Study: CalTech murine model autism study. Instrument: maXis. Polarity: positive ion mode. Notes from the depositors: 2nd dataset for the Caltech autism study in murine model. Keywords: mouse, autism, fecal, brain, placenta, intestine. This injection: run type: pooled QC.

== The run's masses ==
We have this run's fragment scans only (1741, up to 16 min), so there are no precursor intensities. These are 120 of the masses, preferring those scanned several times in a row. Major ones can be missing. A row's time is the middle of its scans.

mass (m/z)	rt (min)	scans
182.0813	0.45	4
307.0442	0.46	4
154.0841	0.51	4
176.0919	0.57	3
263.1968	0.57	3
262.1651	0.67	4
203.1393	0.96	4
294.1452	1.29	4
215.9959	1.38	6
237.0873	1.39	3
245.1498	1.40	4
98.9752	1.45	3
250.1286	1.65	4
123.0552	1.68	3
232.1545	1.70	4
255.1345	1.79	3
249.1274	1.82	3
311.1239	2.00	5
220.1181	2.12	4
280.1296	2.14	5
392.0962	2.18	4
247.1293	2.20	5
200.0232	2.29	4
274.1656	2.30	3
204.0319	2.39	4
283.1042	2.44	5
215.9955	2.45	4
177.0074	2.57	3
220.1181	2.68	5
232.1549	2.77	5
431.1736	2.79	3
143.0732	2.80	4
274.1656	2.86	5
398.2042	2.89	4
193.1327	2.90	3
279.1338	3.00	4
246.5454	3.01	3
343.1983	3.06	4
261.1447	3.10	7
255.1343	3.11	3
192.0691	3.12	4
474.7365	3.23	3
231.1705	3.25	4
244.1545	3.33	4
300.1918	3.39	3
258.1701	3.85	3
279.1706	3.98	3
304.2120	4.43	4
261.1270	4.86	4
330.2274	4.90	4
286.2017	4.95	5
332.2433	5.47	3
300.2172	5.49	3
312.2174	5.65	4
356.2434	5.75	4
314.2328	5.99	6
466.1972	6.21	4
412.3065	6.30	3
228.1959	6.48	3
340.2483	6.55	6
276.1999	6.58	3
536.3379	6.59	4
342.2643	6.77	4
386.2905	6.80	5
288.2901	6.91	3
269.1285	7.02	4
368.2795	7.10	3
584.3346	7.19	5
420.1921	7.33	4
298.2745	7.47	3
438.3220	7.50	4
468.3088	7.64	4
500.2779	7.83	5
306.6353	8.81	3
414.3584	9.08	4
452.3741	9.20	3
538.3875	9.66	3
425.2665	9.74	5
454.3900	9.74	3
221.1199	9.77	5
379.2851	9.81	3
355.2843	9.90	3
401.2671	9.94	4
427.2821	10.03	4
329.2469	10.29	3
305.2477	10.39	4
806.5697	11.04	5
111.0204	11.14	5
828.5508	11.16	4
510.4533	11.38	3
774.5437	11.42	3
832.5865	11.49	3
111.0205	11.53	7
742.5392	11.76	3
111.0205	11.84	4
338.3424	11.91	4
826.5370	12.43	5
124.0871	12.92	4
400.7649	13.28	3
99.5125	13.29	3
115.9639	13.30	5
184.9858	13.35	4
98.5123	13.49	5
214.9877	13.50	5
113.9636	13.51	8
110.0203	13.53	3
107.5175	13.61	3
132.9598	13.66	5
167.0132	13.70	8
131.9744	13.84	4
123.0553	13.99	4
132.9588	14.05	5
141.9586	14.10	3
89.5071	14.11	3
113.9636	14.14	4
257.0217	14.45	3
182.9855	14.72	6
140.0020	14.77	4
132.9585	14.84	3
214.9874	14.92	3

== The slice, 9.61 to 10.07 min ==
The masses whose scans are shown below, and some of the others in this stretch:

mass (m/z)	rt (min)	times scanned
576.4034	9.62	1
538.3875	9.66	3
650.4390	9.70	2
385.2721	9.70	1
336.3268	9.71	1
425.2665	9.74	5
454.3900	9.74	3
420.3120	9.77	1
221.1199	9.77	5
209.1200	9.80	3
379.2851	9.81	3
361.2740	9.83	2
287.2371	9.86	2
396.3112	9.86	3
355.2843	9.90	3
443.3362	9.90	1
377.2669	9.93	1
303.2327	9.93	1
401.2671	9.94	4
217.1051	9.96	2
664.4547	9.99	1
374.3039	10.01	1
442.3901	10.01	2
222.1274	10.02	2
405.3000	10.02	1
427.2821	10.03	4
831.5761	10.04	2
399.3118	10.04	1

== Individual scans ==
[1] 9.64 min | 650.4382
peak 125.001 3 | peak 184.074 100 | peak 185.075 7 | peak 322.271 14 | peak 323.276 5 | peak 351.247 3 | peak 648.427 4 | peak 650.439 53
Tentatively the lipid PC 25:1;O (C33H64NO9P, [M+H]+). This scan alone may not settle the call. (p = 0.69).
Annotated peaks:
  184.074 C5H15NO4P+
  650.439 precursor

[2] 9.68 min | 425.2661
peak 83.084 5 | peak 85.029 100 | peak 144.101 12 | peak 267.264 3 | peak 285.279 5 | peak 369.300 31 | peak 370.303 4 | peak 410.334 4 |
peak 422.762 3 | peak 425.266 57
Ion formula probably C25H38NaO4+. Another ion of the same compound would help confirm this. (p = 0.68).
Annotated peaks:
  85.029 C4H5O2+
  425.266 precursor

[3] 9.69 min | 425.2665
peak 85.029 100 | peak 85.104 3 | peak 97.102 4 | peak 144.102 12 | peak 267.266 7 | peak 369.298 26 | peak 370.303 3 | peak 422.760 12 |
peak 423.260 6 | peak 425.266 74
Composition C25H38NaO4+; not identified further. Another ion of the same compound would help confirm this. (p = 0.95).
Annotated peaks:
  85.029 C4H5O2+
  425.266 precursor

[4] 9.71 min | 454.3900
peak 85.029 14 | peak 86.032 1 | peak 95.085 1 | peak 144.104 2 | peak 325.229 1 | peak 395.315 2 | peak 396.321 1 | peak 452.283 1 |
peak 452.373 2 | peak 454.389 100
Tentatively the lipid CAR 20:1 (C27H52NO4, [M]+). (p = 0.59).
Annotated peaks:
  85.029 C4H5O2+
  395.315 C24H43O4+
  454.389 precursor

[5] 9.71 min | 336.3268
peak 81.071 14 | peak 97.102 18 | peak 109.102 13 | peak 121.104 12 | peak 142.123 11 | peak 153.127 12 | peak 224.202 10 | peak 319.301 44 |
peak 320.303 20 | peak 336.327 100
Tentatively the lipid FA 22:2 amide (C22H41NO, [M+H]+).

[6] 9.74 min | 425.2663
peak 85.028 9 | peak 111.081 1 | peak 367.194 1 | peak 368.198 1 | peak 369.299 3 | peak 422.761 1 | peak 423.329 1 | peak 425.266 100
Ion formula probably C25H38NaO4+. Another ion of the same compound would help confirm this. (p = 0.75).
Annotated peaks:
  85.028 C4H5O2+
  111.081 C7H11O+
  425.266 precursor

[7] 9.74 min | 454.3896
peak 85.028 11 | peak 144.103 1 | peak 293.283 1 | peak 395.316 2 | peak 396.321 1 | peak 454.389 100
[M+H]+ of CAR 20:1, C27H51NO4 (rule-based lipid annotation).
Annotated peaks:
  85.028 C4H5O2+
  144.103 C7H14NO2+
  293.283 C20H37O+
  395.316 C24H43O4+
  454.389 precursor

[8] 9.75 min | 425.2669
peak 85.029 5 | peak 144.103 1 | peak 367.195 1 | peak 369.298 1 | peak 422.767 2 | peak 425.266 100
Ion formula probably C25H38NaO4+. Another ion of the same compound would help confirm this. (p = 0.85).
Annotated peaks:
  85.029 C4H5O2+
  425.266 precursor

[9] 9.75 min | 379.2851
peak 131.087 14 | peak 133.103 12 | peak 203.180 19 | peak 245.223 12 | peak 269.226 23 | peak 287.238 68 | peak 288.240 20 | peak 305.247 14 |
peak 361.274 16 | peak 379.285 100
Ion C23H39O4+, likely [M+H]+ of C23H38O4; structure open. (p = 0.95).
Annotated peaks:
  203.180 C15H23+
  269.226 C20H29+
  287.238 C20H31O+
  305.247 C20H33O2+
  361.274 C23H37O3+
  379.285 precursor

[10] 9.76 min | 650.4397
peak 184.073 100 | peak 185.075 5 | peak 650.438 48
Composition C33H65NO9P+; not identified further. (p = 1.00). Class: Glycerophospholipids.
Annotated peaks:
  184.073 C5H15NO4P+
  650.438 precursor

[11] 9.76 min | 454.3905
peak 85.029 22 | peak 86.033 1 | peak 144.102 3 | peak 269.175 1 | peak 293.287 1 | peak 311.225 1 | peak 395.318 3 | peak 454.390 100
[M+H]+ of CAR 20:1, C27H51NO4 (rule-based lipid annotation).
Annotated peaks:
  85.029 C4H5O2+
  144.102 C7H14NO2+
  454.390 precursor

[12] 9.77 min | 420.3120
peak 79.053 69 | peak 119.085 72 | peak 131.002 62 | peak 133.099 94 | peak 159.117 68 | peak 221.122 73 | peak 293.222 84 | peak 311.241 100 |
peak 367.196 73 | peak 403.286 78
Composition C25H42NO4+; not identified further.

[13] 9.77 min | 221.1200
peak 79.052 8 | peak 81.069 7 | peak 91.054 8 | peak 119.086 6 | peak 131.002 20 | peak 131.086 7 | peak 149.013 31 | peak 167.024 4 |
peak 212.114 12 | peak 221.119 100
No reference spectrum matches. No formula scored well.

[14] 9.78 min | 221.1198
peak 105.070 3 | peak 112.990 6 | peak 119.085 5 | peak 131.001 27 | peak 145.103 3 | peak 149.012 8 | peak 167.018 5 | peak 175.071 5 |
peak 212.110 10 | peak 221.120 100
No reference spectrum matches. No formula scored well.

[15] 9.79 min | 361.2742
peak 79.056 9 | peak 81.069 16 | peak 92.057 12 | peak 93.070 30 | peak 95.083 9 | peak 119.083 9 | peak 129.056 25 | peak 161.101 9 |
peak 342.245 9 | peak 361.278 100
Elutes with scan 9, and the two masses fit one molecule, C23H38O4, as [M+H]+ there and [M+H-H2O]+ here. Without that clue: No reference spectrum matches. No formula scored well. Small ions: 93.070 C7H9+.

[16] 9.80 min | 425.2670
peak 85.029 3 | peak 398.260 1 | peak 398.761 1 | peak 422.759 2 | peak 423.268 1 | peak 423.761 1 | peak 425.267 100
Composition C25H38NaO4+; not identified further. Another ion of the same compound would help confirm this.

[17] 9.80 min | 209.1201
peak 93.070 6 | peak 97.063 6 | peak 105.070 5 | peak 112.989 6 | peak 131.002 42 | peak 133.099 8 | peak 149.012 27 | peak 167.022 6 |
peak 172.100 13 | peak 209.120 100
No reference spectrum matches. No formula scored well.

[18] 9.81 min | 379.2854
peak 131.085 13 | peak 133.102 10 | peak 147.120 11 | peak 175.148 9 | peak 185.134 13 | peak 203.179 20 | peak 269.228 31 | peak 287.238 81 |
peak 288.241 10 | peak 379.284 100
Ion C23H39O4+, likely [M+H]+ of C23H38O4; structure open. (p = 0.96).
Annotated peaks:
  131.085 C10H11+
  133.102 C10H13+
  175.148 C13H19+
  185.134 C14H17+
  203.179 C15H23+
  269.228 C20H29+
  287.238 C20H31O+
  379.284 precursor

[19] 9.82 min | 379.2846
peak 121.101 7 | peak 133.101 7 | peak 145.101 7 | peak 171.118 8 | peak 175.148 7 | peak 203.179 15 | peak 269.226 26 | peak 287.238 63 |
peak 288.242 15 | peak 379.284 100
Composition C23H39O4+; not identified further. (p = 1.00). Class: Glycerolipids.
Annotated peaks:
  121.101 C9H13+
  133.101 C10H13+
  145.101 C11H13+
  175.148 C13H19+
  203.179 C15H23+
  269.226 C20H29+
  287.238 C20H31O+
  379.284 precursor

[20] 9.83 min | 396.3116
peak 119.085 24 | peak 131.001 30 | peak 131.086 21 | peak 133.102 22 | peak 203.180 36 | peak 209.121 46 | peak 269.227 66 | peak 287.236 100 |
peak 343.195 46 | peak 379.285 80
Appears at about the same time as scan 9, and the two masses fit one molecule, C23H38O4, as [M+H]+ there and [M+NH4]+ here. Tentatively the lipid MG 20:4 (C23H38O4, [M+NH4]+). (p = 0.56).
Annotated peaks:
  119.085 C9H11+
  131.086 C10H11+
  133.102 C10H13+
  203.180 C15H23+
  269.227 C20H29+
  287.236 C20H31O+
  379.285 C23H39O4+

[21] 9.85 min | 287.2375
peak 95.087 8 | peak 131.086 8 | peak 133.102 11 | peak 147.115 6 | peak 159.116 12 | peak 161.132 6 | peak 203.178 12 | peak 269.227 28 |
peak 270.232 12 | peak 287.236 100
Composition C20H31O+; not identified further.

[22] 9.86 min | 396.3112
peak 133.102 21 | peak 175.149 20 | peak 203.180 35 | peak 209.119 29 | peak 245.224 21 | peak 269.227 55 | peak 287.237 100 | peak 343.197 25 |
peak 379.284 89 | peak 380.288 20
Comes out with scan 9, and the two masses fit one molecule, C23H38O4, as [M+H]+ there and [M+NH4]+ here. Tentatively the lipid MG 20:4 (C23H38O4, [M+NH4]+). (p = 0.67).
Annotated peaks:
  133.102 C10H13+
  175.149 C13H19+
  203.180 C15H23+
  269.227 C20H29+
  287.237 C20H31O+
  379.284 C23H39O4+

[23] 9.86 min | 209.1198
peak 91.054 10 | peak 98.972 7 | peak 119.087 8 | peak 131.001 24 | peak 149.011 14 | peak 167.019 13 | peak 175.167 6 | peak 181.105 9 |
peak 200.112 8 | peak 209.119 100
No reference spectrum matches. No formula scored well.

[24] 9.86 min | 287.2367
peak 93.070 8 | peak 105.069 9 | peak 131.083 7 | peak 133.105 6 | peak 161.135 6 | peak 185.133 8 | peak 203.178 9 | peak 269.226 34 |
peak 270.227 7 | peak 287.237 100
Composition C20H31O+; not identified further.

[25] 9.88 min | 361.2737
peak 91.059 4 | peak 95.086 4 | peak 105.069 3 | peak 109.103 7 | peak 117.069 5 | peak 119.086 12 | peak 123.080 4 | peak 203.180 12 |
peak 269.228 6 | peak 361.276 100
Elutes with scan 9, and the two masses fit one molecule, C23H38O4, as [M+H]+ there and [M+H-H2O]+ here. The ion is then C23H37O3+.

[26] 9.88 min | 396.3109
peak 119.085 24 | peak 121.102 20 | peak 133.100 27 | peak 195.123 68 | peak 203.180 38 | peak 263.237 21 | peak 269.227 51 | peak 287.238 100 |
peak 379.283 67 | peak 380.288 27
Appears at about the same time as scan 9, and the two masses fit one molecule, C23H38O4, as [M+H]+ there and [M+NH4]+ here. Probably MG 20:4, C23H38O4, as [M+NH4]+.

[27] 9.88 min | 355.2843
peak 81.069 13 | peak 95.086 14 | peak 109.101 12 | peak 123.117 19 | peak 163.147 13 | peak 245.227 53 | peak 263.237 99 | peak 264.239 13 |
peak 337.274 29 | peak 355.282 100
[M+H]+ of MG 18:2, C21H38O4; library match, given at the level the spectrum supports. Compound class: monoacylglycerol.
Annotated peaks:
  81.069 C6H9+
  95.086 C7H11+
  109.101 C8H13+
  123.117 C9H15+
  245.227 C18H29+
  263.237 C18H31O+
  337.274 C21H37O3+
  355.282 precursor

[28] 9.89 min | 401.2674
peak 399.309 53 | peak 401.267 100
Elutes with scan 26, and the two masses fit one molecule, C23H38O4, as [M+NH4]+ there and [M+Na]+ here. The ion is then C23H38NaO4+.

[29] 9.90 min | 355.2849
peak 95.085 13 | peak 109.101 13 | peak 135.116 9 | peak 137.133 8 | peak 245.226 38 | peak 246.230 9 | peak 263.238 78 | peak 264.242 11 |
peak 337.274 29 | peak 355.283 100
[M+H]+ of MG 18:2, C21H38O4; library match, given at the level the spectrum supports. Class: monoacylglycerol.
Annotated peaks:
  95.085 C7H11+
  109.101 C8H13+
  137.133 C10H17+
  245.226 C18H29+
  263.238 C18H31O+
  337.274 C21H37O3+
  355.283 precursor

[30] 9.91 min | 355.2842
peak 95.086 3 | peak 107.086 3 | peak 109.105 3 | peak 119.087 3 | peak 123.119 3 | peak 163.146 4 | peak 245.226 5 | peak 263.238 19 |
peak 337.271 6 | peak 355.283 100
Probably MG 18:2, C21H38O4, as [M+H]+. (p = 0.88).
Annotated peaks:
  95.086 C7H11+
  107.086 C8H11+
  245.226 C18H29+
  263.238 C18H31O+
  355.283 precursor

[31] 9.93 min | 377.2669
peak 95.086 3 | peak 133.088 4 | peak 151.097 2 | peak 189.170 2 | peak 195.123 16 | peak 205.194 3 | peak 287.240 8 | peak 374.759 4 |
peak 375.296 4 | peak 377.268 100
Appears at about the same time as scan 27, and the two masses fit one molecule, C21H38O4, as [M+H]+ there and [M+Na]+ here. That would make the ion C21H38NaO4+.

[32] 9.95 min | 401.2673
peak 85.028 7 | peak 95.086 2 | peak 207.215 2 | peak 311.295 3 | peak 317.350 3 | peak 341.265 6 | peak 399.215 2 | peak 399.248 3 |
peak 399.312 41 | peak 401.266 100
Appears at about the same time as scan 26, and together they fit one molecule, C23H38O4, as [M+NH4]+ there and [M+Na]+ here. The ion is then C23H38NaO4+.

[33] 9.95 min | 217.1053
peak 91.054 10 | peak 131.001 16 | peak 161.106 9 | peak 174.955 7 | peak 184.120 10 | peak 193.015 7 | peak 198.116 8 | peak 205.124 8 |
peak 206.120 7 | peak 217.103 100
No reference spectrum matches. No formula scored well. Small ions: 91.054 C7H7+.

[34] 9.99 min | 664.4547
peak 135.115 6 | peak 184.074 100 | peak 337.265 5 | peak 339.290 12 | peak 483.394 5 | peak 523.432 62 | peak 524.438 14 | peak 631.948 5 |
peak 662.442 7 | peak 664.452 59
Ion formula probably C34H67NO9P+. (p = 0.65). Class: Glycerophospholipids.
Annotated peaks:
  184.074 C5H15NO4P+
  339.290 C21H39O3+
  664.452 precursor

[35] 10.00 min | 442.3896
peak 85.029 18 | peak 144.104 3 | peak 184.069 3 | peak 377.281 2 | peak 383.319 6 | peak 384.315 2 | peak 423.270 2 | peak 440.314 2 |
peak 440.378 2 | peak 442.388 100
Ion formula probably C26H52NO4+.

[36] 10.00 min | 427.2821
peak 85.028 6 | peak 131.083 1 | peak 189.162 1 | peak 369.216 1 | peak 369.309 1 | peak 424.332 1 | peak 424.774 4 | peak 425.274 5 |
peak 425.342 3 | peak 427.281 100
Ion formula probably C25H40NaO4+. Another ion of the same compound would help confirm this.

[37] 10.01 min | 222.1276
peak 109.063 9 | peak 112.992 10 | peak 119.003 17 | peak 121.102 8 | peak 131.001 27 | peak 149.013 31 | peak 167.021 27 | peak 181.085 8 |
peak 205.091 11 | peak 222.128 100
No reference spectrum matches. No formula scored well. Small ions: 121.102 C9H13+.

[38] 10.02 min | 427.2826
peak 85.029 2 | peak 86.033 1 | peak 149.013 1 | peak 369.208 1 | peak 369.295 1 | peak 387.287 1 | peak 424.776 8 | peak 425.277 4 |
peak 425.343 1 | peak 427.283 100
Ion formula probably C25H40NaO4+. Another ion of the same compound would help confirm this.

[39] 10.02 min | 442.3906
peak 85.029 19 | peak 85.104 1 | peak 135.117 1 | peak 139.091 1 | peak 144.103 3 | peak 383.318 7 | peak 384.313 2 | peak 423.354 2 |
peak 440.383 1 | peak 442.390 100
Fragments are those of a acylcarnitine. Mass fits CAR 19:0, C26H51NO4, as [M+H]+.
Annotated peaks:
  85.029 C4H5O2+
  135.117 C10H15+
  144.103 C7H14NO2+
  384.313 C22H42NO4+
  442.390 precursor

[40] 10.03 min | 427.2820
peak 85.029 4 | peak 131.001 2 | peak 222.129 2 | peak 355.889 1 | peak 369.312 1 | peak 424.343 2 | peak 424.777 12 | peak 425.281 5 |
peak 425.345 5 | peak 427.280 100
Ion formula probably C25H40NaO4+. Another ion of the same compound would help confirm this.

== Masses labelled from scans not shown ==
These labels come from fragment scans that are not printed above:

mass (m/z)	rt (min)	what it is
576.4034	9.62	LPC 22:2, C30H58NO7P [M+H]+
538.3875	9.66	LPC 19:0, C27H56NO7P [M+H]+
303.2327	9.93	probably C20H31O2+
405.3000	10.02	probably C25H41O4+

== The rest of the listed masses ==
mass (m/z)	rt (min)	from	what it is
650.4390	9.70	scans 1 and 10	tentatively PC 25:1;O, C33H64NO9P [M+H]+
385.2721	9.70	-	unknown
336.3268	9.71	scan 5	tentatively FA 22:2 amide, C22H41NO [M+H]+, usually a lab contaminant
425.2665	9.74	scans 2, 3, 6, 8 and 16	tentatively C25H38NaO4+
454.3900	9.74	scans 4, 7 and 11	CAR 20:1, C27H51NO4 [M+H]+
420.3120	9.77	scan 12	probably C25H42NO4+
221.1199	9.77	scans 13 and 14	unknown
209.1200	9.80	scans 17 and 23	unknown
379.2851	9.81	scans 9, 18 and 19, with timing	probably [M+H]+ of the molecule that gives 396.3112 (likely MG 20:4)
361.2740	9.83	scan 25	probably C23H37O3+
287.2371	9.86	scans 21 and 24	probably C20H31O+
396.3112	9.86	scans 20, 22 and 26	likely MG 20:4, C23H38O4 [M+NH4]+
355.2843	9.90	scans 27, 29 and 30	putatively MG 18:2, C21H38O4 [M+H]+
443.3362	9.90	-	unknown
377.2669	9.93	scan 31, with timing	probably [M+Na]+ of the molecule that gives 355.2843 (putatively MG 18:2)
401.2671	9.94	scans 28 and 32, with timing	probably [M+Na]+ of the molecule that gives 396.3112 (likely MG 20:4)
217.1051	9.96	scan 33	unknown
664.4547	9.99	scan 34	tentatively C34H67NO9P+
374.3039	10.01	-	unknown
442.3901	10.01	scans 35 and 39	CAR 19:0, C26H51NO4 [M+H]+
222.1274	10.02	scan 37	unknown
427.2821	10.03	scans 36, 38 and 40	tentatively C25H40NaO4+
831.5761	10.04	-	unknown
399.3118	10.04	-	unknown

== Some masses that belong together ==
- At 9.86 min, 3 masses probably come from one molecule, likely MG 20:4 (C23H38O4): 396.3112 [M+NH4]+, 379.2851 [M+H]+ and 401.2671 [M+Na]+.
- At 9.90 min, 2 masses probably come from one molecule, putatively MG 18:2 (C21H38O4): 355.2843 [M+H]+ and 377.2669 [M+Na]+.